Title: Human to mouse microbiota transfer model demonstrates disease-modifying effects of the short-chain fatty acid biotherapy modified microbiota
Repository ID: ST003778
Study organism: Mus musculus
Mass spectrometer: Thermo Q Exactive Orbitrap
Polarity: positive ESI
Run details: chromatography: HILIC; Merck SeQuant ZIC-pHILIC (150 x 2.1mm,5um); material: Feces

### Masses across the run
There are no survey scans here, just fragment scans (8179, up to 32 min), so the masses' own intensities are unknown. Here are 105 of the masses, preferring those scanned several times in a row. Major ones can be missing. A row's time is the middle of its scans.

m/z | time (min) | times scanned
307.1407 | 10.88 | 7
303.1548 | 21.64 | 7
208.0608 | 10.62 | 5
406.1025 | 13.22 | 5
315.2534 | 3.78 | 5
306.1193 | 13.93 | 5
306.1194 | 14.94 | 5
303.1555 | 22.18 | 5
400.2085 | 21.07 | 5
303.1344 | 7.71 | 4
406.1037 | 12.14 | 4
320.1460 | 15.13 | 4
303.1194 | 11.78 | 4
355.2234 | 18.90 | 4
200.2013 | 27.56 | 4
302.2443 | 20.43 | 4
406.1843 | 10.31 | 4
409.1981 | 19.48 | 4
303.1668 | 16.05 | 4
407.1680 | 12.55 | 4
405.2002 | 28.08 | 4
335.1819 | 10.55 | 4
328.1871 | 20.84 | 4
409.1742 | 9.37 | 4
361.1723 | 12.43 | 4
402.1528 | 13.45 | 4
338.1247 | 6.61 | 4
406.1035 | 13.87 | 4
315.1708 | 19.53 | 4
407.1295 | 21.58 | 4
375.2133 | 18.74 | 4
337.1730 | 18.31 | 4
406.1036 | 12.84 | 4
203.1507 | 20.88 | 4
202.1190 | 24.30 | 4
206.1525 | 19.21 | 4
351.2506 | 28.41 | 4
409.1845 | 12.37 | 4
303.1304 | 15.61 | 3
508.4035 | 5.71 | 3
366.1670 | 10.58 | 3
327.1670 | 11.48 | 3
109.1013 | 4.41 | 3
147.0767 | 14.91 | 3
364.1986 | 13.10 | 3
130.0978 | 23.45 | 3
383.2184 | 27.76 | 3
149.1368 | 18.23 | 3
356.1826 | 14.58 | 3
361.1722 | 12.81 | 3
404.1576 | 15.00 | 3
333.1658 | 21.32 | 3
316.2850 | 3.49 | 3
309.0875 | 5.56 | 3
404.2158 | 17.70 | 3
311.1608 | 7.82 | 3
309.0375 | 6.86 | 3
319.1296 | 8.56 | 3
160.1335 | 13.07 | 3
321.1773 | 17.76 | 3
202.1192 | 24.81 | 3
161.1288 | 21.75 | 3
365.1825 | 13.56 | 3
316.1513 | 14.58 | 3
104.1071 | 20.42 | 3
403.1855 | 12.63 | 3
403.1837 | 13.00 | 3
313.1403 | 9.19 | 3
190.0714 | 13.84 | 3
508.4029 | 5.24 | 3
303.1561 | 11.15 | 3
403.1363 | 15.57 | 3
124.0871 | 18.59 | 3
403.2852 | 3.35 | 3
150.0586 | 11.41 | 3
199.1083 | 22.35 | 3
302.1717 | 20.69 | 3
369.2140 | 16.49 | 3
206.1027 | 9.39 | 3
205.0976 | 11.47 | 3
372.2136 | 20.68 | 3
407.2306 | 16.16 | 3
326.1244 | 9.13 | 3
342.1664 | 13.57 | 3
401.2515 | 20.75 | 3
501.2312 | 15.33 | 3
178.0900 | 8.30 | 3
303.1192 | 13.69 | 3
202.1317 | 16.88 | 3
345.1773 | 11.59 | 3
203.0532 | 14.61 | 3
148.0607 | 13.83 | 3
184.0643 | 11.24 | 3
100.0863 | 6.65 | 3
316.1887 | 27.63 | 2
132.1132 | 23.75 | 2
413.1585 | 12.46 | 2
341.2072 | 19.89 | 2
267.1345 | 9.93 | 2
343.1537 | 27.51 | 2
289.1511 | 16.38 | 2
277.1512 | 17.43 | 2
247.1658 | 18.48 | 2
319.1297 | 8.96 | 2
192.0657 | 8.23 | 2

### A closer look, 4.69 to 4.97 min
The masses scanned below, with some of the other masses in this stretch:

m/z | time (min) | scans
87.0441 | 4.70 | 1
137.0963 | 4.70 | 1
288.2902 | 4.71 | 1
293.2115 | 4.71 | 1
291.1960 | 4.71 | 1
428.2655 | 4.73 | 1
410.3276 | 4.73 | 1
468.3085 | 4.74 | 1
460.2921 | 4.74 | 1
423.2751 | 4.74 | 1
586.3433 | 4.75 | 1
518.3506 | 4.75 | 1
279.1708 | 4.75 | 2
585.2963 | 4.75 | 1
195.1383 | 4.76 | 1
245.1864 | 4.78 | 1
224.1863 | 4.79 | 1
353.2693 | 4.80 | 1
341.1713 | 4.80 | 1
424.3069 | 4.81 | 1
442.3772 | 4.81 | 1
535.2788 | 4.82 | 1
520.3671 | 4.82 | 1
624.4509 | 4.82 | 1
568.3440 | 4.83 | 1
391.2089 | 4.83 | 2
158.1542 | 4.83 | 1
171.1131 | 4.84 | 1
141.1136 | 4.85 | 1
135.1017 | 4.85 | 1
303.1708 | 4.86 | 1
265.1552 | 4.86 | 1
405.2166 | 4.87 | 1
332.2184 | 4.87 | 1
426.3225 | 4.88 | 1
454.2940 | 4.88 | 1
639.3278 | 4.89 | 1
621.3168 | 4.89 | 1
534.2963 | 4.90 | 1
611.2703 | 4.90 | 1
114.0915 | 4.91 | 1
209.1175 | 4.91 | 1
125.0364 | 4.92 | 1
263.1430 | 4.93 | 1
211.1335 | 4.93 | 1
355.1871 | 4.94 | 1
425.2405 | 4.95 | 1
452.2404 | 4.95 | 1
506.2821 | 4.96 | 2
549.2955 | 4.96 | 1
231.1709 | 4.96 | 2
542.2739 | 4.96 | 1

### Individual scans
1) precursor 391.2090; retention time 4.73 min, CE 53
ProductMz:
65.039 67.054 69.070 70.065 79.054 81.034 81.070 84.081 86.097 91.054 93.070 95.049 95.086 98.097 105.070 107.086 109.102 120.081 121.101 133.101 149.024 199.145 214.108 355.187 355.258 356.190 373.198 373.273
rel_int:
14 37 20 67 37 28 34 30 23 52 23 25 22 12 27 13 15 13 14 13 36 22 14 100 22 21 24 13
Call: Losses from the precursor: 2 H2O to 355.187. Small ions: 133.101 C10H13+, 121.101 C9H13+, 120.081 C8H10N+, 109.102 C8H13+, 107.086 C8H11+, 105.070 C8H9+, 98.097 C6H12N+, 95.086 C7H11+, 95.049 C6H7O+, 93.070 C7H9+, 91.054 C7H7+, 86.097 C5H12N+, 84.081 C5H10N+, 81.070 C6H9+, 81.034 C5H5O+, 79.054 C6H7+, 70.065 C4H8N+, 69.070 C5H9+, 67.054 C5H7+, 65.039 C5H5+. The spectrum may be mixed.

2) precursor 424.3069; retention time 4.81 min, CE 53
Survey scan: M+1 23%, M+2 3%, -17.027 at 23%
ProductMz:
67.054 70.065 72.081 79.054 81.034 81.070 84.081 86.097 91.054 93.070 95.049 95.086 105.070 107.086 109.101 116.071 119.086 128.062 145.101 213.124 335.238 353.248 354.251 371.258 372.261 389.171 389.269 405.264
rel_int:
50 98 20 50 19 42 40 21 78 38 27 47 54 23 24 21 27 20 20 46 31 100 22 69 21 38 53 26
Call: Ion formula probably C24H42NO5+.
Peak formulas, by exact mass: 389.269: C24H37O4+ (H2O + NH3 lost); 371.258: C24H35O3+ (2 H2O + NH3 lost); 353.248: C24H33O2+; 335.238: C24H31O+; 145.101: C11H13+; 128.062: C10H8+•; 119.086: C9H11+; 116.071: C5H10NO2+; 109.101: C8H13+; 107.086: C8H11+; 105.070: C8H9+; 95.086: C7H11+; 95.049: C6H7O+; 93.070: C7H9+; 91.054: C7H7+; 86.097: C5H12N+; 84.081: C5H10N+; 81.070: C6H9+; 81.034: C5H5O+; 79.054: C6H7+; 72.081: C4H10N+; 70.065: C4H8N+; 67.054: C5H7+

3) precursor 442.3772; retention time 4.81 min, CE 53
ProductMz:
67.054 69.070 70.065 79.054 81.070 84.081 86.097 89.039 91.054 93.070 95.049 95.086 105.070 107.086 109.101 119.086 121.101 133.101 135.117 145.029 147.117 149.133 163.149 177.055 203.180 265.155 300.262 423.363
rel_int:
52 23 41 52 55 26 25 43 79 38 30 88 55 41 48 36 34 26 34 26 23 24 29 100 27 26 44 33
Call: Small ions: 163.149 C12H19+, 149.133 C11H17+, 147.117 C11H15+, 135.117 C10H15+, 133.101 C10H13+, 121.101 C9H13+, 119.086 C9H11+, 109.101 C8H13+, 107.086 C8H11+, 105.070 C8H9+, 95.086 C7H11+, 95.049 C6H7O+, 93.070 C7H9+, 91.054 C7H7+, 89.039 C7H5+, 86.097 C5H12N+, 84.081 C5H10N+, 81.070 C6H9+, 79.054 C6H7+, 70.065 C4H8N+, 69.070 C5H9+, 67.054 C5H7+. The spectrum may be mixed.

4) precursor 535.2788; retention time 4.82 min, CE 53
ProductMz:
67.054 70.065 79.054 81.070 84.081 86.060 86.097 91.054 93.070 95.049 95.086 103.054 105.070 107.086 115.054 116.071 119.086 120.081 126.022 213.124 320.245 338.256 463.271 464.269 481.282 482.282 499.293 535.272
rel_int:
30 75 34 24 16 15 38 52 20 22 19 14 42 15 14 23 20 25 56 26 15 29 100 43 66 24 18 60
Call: Small ions: 120.081 C8H10N+, 119.086 C9H11+, 116.071 C5H10NO2+, 115.054 C9H7+, 107.086 C8H11+, 105.070 C8H9+, 103.054 C8H7+, 95.086 C7H11+, 95.049 C6H7O+, 93.070 C7H9+, 91.054 C7H7+, 86.097 C5H12N+, 86.060 C4H8NO+, 84.081 C5H10N+, 81.070 C6H9+, 79.054 C6H7+, 70.065 C4H8N+, 67.054 C5H7+. The spectrum may be mixed.

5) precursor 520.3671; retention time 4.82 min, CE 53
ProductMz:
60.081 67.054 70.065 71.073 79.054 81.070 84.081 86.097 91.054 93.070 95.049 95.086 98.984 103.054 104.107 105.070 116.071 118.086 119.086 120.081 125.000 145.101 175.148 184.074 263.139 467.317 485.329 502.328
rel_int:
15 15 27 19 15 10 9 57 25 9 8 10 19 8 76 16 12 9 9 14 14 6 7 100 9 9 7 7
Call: Small ions: 145.101 C11H13+, 120.081 C8H10N+, 119.086 C9H11+, 118.086 C5H12NO2+, 116.071 C5H10NO2+, 105.070 C8H9+, 104.107 C5H14NO+, 103.054 C8H7+, 95.086 C7H11+, 95.049 C6H7O+, 93.070 C7H9+, 91.054 C7H7+, 86.097 C5H12N+, 84.081 C5H10N+, 81.070 C6H9+, 79.054 C6H7+, 70.065 C4H8N+, 67.054 C5H7+, 60.081 C3H10N+. The spectrum may be mixed.

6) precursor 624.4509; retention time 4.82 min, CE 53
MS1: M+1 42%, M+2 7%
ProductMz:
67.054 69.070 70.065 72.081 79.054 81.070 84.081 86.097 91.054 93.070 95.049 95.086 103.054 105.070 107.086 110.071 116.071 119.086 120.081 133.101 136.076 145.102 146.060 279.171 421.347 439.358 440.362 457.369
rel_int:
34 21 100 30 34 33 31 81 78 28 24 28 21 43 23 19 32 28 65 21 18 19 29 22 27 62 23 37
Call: Ion formula probably C35H62NO8+.
Peak formulas, by exact mass: 457.369: C30H49O3+; 145.102: C11H13+; 133.101: C10H13+; 119.086: C9H11+; 107.086: C8H11+; 105.070: C8H9+; 103.054: C8H7+; 95.086: C7H11+; 95.049: C6H7O+; 93.070: C7H9+; 91.054: C7H7+; 81.070: C6H9+; 79.054: C6H7+; 69.070: C5H9+; 67.054: C5H7+

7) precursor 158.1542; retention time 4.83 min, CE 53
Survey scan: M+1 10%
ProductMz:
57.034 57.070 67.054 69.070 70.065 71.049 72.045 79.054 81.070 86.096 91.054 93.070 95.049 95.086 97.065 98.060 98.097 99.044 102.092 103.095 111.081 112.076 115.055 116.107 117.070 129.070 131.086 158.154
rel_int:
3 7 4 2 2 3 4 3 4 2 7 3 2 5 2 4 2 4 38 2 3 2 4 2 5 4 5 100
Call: Likely formula C9H19NO ([M+H]+, ion C9H20NO+).
Peak formulas, by exact mass: 158.154: C9H20NO+ (precursor); 116.107: C6H14NO+ (C3H6 lost); 102.092: C5H12NO+ (C4H8 lost); 98.097: C6H12N+ (C3H8O lost); 95.086: C7H11+; 86.096: C5H12N+ (C4H8O lost); 81.070: C6H9+; 79.054: C6H7+; 72.045: C3H6NO+ (C6H14 lost); 71.049: C4H7O+ (C5H13N lost); 70.065: C4H8N+ (C5H12O lost); 69.070: C5H9+ (C4H11NO lost); 67.054: C5H7+; 57.070: C4H9+; 57.034: C3H5O+

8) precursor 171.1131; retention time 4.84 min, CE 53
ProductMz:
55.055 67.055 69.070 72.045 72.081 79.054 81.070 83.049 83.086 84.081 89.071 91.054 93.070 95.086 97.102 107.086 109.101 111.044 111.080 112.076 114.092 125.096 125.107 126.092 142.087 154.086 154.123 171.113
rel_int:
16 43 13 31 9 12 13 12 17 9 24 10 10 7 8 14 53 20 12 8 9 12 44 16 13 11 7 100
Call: Likely formula C8H14N2O2 ([M+H]+, ion C8H15N2O2+). The spectrum may be mixed.
Peak formulas, by exact mass: 171.113: C8H15N2O2+ (precursor); 154.086: C8H12NO2+ (NH3 lost); 142.087: C7H12NO2+ (CH3N lost); 126.092: C7H12NO+ (CH3NO lost); 125.107: C7H13N2+ (CH2O2 lost); 114.092: C6H12NO+ (C2H3NO lost); 112.076: C6H10NO+ (C2H5NO lost); 111.080: C7H11O+ (CH4N2O lost); 111.044: C6H7O2+ (C2H8N2 lost); 97.102: C7H13+ (CH2N2O2 lost); 95.086: C7H11+ (CH4N2O2 lost); 93.070: C7H9+ (CH6N2O2 lost); 91.054: C7H7+; 89.071: C3H9N2O+ (C5H6O lost); 84.081: C5H10N+ (C3H5NO2 lost); 83.086: C6H11+ (C2H4N2O2 lost); 83.049: C5H7O+ (C3H8N2O lost); 81.070: C6H9+ (C2H6N2O2 lost); 79.054: C6H7+ (C2H8N2O2 lost); 72.081: C4H10N+ (C4H5NO2 lost); 72.045: C3H6NO+ (C5H9NO lost); 69.070: C5H9+; 67.055: C5H7+; 55.055: C4H7+

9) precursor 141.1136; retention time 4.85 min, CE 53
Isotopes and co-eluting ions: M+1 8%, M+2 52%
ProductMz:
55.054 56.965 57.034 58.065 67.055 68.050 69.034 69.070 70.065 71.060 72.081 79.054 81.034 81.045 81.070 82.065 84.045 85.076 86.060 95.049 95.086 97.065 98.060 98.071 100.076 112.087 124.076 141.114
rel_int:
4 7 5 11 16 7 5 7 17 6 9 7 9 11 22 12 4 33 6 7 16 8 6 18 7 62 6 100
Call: [M+H]+ of C6H12N4, probably Methenamine, C1N2CN3CN1CN(C2)C3.
Structure candidates for C6H12N4 [M+H]+, most likely first: Methenamine, C1N2CN3CN1CN(C2)C3 (0.78); 1,3,5,7-tetrazatricyclo[5.1.1.13,5]decane, C1N2CN1CN1CN(C1)C2 (0.07); 1,2,3,4,5,6,7,8-octahydropyrazino[2,3-b]pyrazine, C1CNC2=C(N1)NCCN2 (0.03); none of these (0.12)
Peak formulas, by exact mass: 141.114: C6H13N4+ (precursor); 112.087: C5H10N3+ (CH3N lost); 98.071: C4H8N3+ (C2H5N lost); 85.076: C4H9N2+ (C2H4N2 lost); 82.065: C5H8N+ (CH5N3 lost); 81.045: C4H5N2+ (C2H8N2 lost); 72.081: C4H10N+ (C2H3N3 lost); 71.060: C3H7N2+ (C3H6N2 lost); 70.065: C4H8N+ (C2H5N3 lost); 68.050: C4H6N+ (C2H7N3 lost); 58.065: C3H8N+ (C3H5N3 lost); 55.054: C4H7+ (C2H6N4 lost)

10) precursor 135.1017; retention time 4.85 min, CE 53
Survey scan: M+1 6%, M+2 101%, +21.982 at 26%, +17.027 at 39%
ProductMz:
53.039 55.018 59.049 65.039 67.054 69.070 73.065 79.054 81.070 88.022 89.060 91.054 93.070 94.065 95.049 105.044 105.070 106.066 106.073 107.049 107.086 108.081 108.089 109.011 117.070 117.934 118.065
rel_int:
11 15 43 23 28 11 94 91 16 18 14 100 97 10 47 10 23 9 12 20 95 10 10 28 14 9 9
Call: Likely formula C6H14O3 ([M+H]+, ion C6H15O3+).

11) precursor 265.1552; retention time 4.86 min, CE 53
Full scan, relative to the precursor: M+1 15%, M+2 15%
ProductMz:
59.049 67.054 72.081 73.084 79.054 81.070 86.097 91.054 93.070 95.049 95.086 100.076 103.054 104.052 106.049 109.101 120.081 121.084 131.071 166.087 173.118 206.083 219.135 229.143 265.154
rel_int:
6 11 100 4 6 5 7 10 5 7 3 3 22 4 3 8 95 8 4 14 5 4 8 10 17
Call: Ion formula C14H21N2O3+; adduct and structure open. Class: Carboxylic acids and derivatives.
Peak formulas, by exact mass: 265.154: C14H21N2O3+ (precursor); 173.118: C9H17O3+ (C5H4N2 lost); 166.087: C9H12NO2+ (C5H9NO lost); 120.081: C8H10N+; 109.101: C8H13+; 103.054: C8H7+; 95.049: C6H7O+; 93.070: C7H9+; 91.054: C7H7+; 86.097: C5H12N+; 81.070: C6H9+; 79.054: C6H7+; 72.081: C4H10N+; 67.054: C5H7+; 59.049: C3H7O+

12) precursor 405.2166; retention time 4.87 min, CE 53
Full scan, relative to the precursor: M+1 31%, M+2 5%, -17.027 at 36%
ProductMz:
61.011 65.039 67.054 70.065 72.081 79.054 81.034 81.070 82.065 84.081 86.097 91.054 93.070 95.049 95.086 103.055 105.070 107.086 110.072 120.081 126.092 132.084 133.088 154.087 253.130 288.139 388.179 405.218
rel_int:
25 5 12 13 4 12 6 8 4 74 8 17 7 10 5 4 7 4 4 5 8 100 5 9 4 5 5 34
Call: Formula candidates: C17H33N4O5S+ 0.13. Small ions: 154.087 C8H12NO2+, 126.092 C7H12NO+, 105.070 C8H9+, 95.049 C6H7O+, 93.070 C7H9+, 91.054 C7H7+, 86.097 C5H12N+, 84.081 C5H10N+, 81.070 C6H9+, 81.034 C5H5O+, 79.054 C6H7+, 70.065 C4H8N+, 67.054 C5H7+, 65.039 C5H5+.

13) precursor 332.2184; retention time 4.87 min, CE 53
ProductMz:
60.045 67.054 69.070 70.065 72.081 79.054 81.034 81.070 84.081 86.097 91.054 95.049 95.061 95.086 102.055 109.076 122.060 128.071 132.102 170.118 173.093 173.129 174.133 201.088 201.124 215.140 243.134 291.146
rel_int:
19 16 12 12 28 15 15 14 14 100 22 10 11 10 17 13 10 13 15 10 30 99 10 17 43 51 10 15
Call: Ion formula probably C15H30N3O5+. The spectrum may be mixed.
Structure candidates for C15H29N3O5 [M+H]+, most likely first: Ser-Ile-Ile, CCC(C)C(NC(=O)C(NC(=O)C(N)CO)C(C)CC)C(=O)O (0.21); Ser-Leu-Ile, CCC(C)C(NC(=O)C(CC(C)C)NC(=O)C(N)CO)C(=O)O (0.08); Ser-Leu-Leu, CC(C)CC(NC(=O)C(CC(C)C)NC(=O)C(N)CO)C(=O)O (0.06); Ser-Ile-Leu, CCC(C)C(NC(=O)C(N)CO)C(=O)NC(CC(C)C)C(=O)O (0.03); none of these (0.62)
Peak formulas, by exact mass: 243.134: C11H19N2O4+ (C4H11NO lost); 215.140: C10H19N2O3+; 201.124: C9H17N2O3+; 201.088: C8H13N2O4+; 173.129: C8H17N2O2+; 173.093: C7H13N2O3+; 170.118: C9H16NO2+; 132.102: C6H14NO2+; 128.071: C6H10NO2+; 122.060: C7H8NO+; 109.076: C6H9N2+; 102.055: C4H8NO2+; 95.086: C7H11+; 95.061: C5H7N2+; 95.049: C6H7O+; 91.054: C7H7+; 86.097: C5H12N+; 84.081: C5H10N+; 81.070: C6H9+; 81.034: C5H5O+; 79.054: C6H7+; 72.081: C4H10N+; 70.065: C4H8N+; 69.070: C5H9+; 67.054: C5H7+; 60.045: C2H6NO+

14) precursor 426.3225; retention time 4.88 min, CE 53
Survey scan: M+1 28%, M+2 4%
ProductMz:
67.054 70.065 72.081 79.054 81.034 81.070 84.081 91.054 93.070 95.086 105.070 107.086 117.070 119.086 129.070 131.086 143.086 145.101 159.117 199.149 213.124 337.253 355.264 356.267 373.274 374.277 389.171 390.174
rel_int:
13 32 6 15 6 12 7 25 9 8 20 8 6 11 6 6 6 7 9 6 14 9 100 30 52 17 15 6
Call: Ion formula C24H44NO5+; adduct and structure open. Class: Steroids and steroid derivatives.
Peak formulas, by exact mass: 373.274: C24H37O3+ (2 H2O + NH3 lost); 355.264: C24H35O2+; 337.253: C24H33O+; 199.149: C15H19+; 159.117: C12H15+; 145.101: C11H13+; 143.086: C11H11+; 131.086: C10H11+; 129.070: C10H9+; 119.086: C9H11+; 117.070: C9H9+; 107.086: C8H11+; 105.070: C8H9+; 95.086: C7H11+; 93.070: C7H9+; 91.054: C7H7+; 81.070: C6H9+; 81.034: C5H5O+; 79.054: C6H7+; 67.054: C5H7+

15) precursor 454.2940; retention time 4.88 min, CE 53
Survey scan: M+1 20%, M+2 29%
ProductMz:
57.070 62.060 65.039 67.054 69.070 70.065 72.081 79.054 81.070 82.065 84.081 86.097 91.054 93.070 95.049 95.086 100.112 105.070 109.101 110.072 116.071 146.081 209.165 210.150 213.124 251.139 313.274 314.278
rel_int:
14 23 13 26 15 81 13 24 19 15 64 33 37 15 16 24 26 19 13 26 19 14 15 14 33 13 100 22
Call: [M+H]+ of LPE 16:0, C21H44NO7P (rule-based lipid annotation). The spectrum gives chain length, not branching or attachment site.
Peak formulas, by exact mass: 313.274: C19H37O3+; 210.150: C12H20NO2+; 146.081: C6H12NO3+; 116.071: C5H10NO2+; 109.101: C8H13+; 105.070: C8H9+; 100.112: C6H14N+; 95.086: C7H11+; 95.049: C6H7O+; 93.070: C7H9+; 91.054: C7H7+; 84.081: C5H10N+; 82.065: C5H8N+; 81.070: C6H9+; 79.054: C6H7+; 72.081: C4H10N+; 70.065: C4H8N+; 69.070: C5H9+; 67.054: C5H7+; 65.039: C5H5+; 62.060: C2H8NO+; 57.070: C4H9+

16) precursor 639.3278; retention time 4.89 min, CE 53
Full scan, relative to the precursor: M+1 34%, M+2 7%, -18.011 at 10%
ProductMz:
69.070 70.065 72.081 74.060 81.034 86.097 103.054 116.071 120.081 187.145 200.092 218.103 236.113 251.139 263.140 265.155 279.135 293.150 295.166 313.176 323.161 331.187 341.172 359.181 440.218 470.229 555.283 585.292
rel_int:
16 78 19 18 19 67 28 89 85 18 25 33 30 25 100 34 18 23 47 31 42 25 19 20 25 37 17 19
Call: Likely formula C30H46N4O11 ([M+H]+, ion C30H47N4O11+). Class: Carboxylic acids and derivatives.
Structure candidates for C30H46N4O11 [M+H]+, most likely first: CCC(C)C(NC(=O)C(NCC(=O)C(O)C(O)C(O)CO)C(C)O)C(=O)NC(Cc1ccccc1)C(=O)N1CCCC1C(=O)O (in silico) (0.22); none of these (0.78)
Peak formulas, by exact mass: 585.292: C30H41N4O8+ (3 H2O lost); 470.229: C27H34O7+•; 359.181: C16H27N2O7+; 341.172: C16H25N2O6+; 331.187: C15H27N2O6+; 323.161: C16H23N2O5+; 313.176: C15H25N2O5+; 295.166: C15H23N2O4+; 293.150: C15H21N2O4+; 279.135: C14H19N2O4+; 265.155: C14H21N2O3+; 263.140: C14H19N2O3+; 251.139: C13H19N2O3+; 236.113: C9H18NO6+; 218.103: C9H16NO5+; 200.092: C9H14NO4+; 187.145: C9H19N2O2+; 120.081: C8H10N+; 116.071: C5H10NO2+; 103.054: C8H7+; 86.097: C5H12N+; 81.034: C5H5O+; 74.060: C3H8NO+; 72.081: C4H10N+; 70.065: C4H8N+; 69.070: C5H9+

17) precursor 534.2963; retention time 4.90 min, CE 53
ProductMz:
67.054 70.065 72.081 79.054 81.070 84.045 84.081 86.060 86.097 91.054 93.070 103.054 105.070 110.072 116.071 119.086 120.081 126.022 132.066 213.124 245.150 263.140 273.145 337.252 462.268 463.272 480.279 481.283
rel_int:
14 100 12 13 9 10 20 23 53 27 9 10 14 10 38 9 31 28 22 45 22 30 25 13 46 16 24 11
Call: Small ions: 132.066 C5H10NO3+, 120.081 C8H10N+, 119.086 C9H11+, 116.071 C5H10NO2+, 110.072 C5H8N3+, 105.070 C8H9+, 103.054 C8H7+, 93.070 C7H9+, 91.054 C7H7+, 86.097 C5H12N+, 86.060 C4H8NO+, 84.081 C5H10N+, 84.045 C4H6NO+, 81.070 C6H9+, 79.054 C6H7+, 72.081 C4H10N+, 70.065 C4H8N+, 67.054 C5H7+. The spectrum may be mixed.

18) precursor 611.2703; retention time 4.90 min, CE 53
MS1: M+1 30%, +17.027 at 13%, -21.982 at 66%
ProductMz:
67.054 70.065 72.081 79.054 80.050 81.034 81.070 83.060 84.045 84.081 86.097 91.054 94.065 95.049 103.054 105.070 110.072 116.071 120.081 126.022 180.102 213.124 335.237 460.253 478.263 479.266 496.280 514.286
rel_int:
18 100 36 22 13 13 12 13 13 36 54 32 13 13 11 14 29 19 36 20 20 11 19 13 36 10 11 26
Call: Small ions: 120.081 C8H10N+, 116.071 C5H10NO2+, 110.072 C5H8N3+, 105.070 C8H9+, 103.054 C8H7+, 95.049 C6H7O+, 94.065 C6H8N+, 91.054 C7H7+, 86.097 C5H12N+, 84.081 C5H10N+, 84.045 C4H6NO+, 83.060 C4H7N2+, 81.070 C6H9+, 81.034 C5H5O+, 80.050 C5H6N+, 79.054 C6H7+, 72.081 C4H10N+, 70.065 C4H8N+, 67.054 C5H7+.

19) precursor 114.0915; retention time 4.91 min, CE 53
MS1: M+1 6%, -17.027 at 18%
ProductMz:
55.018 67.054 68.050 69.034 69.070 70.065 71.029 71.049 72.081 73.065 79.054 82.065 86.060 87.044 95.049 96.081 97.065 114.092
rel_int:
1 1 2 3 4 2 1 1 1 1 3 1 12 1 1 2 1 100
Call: Ion formula C6H12NO+; adduct and structure open.
Peak formulas, by exact mass: 114.092: C6H12NO+ (precursor); 97.065: C6H9O+ (NH3 lost); 96.081: C6H10N+ (H2O lost); 86.060: C4H8NO+ (C2H4 lost); 82.065: C5H8N+ (CH4O lost); 79.054: C6H7+ (H2O + NH3 lost); 73.065: C4H9O+ (C2H3N lost); 72.081: C4H10N+ (C2H2O lost); 71.049: C4H7O+ (C2H5N lost); 70.065: C4H8N+ (C2H4O lost); 69.070: C5H9+ (CH3NO lost); 69.034: C4H5O+ (C2H7N lost); 68.050: C4H6N+ (C2H6O lost); 67.054: C5H7+ (CH5NO lost); 55.018: C3H3O+ (C3H9N lost)

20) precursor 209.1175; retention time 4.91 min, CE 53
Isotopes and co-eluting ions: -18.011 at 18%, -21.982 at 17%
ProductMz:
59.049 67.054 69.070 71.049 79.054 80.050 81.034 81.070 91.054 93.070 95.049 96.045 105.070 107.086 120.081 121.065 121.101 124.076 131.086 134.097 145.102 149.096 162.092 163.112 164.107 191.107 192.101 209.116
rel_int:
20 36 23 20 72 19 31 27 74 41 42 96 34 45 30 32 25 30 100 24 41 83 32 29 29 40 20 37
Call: Losses from the precursor: H2O to 191.107, CH2O2 to 163.112, C2H4O2 to 149.096, CH2O2 + H2O to 145.102. Small ions: 163.112 C11H15O+, 149.096 C10H13O+, 145.102 C11H13+, 134.097 C9H12N+, 131.086 C10H11+, 121.101 C9H13+, 121.065 C8H9O+, 107.086 C8H11+, 105.070 C8H9+, 95.049 C6H7O+, 93.070 C7H9+, 91.054 C7H7+, 81.070 C6H9+, 81.034 C5H5O+, 79.054 C6H7+, 71.049 C4H7O+, 69.070 C5H9+, 67.054 C5H7+, 59.049 C3H7O+.

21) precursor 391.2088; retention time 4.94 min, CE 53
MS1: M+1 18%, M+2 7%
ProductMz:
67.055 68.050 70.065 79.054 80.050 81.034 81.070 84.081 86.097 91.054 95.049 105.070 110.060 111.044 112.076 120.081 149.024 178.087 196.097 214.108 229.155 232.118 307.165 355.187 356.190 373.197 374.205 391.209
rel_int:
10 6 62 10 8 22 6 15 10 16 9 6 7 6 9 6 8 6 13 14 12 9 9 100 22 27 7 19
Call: Likely formula C17H30N2O8 ([M+H]+, ion C17H31N2O8+). Class: Carboxylic acids and derivatives.
Structure candidates for C17H30N2O8 [M+H]+, most likely first: CC(C)CC(NC(=O)C1CCCN1CC(=O)C(O)C(O)C(O)CO)C(=O)O (in silico) (0.06); CCC(C)C(NC(=O)C1CCCN1CC(=O)C(O)C(O)C(O)CO)C(=O)O (in silico) (0.05); none of these (0.89)
Peak formulas, by exact mass: 391.209: C17H31N2O8+ (precursor); 373.197: C17H29N2O7+ (H2O lost); 355.187: C17H27N2O6+ (2 H2O lost); 307.165: C16H23N2O4+; 232.118: C10H18NO5+; 229.155: C11H21N2O3+; 214.108: C10H16NO4+; 196.097: C10H14NO3+; 178.087: C10H12NO2+; 149.024: C8H5O3+; 120.081: C8H10N+; 112.076: C6H10NO+; 111.044: C6H7O2+; 110.060: C6H8NO+; 105.070: C8H9+; 95.049: C6H7O+; 91.054: C7H7+; 86.097: C5H12N+; 84.081: C5H10N+; 81.070: C6H9+; 81.034: C5H5O+; 80.050: C5H6N+; 79.054: C6H7+; 70.065: C4H8N+; 68.050: C4H6N+; 67.055: C5H7+

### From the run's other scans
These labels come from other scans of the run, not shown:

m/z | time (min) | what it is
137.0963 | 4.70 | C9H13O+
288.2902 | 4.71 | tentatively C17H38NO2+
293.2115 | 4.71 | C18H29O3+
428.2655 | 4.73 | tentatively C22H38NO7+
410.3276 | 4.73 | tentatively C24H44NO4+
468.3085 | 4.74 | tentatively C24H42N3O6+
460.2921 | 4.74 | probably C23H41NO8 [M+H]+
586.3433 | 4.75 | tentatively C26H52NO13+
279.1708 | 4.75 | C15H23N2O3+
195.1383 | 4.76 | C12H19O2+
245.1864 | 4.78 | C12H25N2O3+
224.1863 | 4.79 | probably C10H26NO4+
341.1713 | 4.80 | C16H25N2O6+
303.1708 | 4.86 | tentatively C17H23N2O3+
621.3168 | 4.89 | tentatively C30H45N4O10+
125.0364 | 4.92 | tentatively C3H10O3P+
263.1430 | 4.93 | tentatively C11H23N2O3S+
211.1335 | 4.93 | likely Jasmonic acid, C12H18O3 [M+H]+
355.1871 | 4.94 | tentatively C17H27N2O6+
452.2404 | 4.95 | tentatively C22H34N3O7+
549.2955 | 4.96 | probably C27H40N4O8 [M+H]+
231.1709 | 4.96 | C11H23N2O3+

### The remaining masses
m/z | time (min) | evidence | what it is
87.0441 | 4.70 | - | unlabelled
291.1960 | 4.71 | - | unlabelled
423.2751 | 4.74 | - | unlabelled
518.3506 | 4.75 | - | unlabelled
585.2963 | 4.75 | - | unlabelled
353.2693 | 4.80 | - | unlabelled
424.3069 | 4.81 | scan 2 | tentatively C24H42NO5+
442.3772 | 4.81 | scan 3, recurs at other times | unlabelled (perhaps background, or a peak's tail)
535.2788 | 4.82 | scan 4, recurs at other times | unlabelled (perhaps background, or a peak's tail)
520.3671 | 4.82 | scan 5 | unlabelled
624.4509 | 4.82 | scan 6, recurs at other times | tentatively C35H62NO8+ (perhaps background, or a peak's tail)
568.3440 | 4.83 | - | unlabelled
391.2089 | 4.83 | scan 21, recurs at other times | probably C17H30N2O8 [M+H]+ (perhaps background, or a peak's tail)
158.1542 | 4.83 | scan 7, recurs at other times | probably C9H19NO [M+H]+ (perhaps background, or a peak's tail)
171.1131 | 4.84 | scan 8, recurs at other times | probably C8H14N2O2 [M+H]+ (the spectrum may be mixed) (perhaps background, or a peak's tail)
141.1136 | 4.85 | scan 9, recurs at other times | likely Methenamine, C6H12N4 [M+H]+, usually a lab contaminant (perhaps background, or a peak's tail)
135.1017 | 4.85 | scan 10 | probably C6H14O3 [M+H]+
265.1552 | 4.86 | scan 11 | C14H21N2O3+
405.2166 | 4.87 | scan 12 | unlabelled
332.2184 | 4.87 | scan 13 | tentatively C15H30N3O5+ (the spectrum may be mixed)
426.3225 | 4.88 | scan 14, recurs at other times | C24H44NO5+ (perhaps background, or a peak's tail)
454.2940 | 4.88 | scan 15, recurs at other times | LPE 16:0, C21H44NO7P [M+H]+ (perhaps background, or a peak's tail)
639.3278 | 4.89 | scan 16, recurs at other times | probably C30H46N4O11 [M+H]+ (perhaps background, or a peak's tail)
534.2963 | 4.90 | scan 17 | unlabelled
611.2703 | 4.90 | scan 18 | unlabelled
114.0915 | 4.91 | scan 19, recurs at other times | C6H12NO+ (perhaps background, or a peak's tail)
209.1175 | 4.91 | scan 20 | unlabelled
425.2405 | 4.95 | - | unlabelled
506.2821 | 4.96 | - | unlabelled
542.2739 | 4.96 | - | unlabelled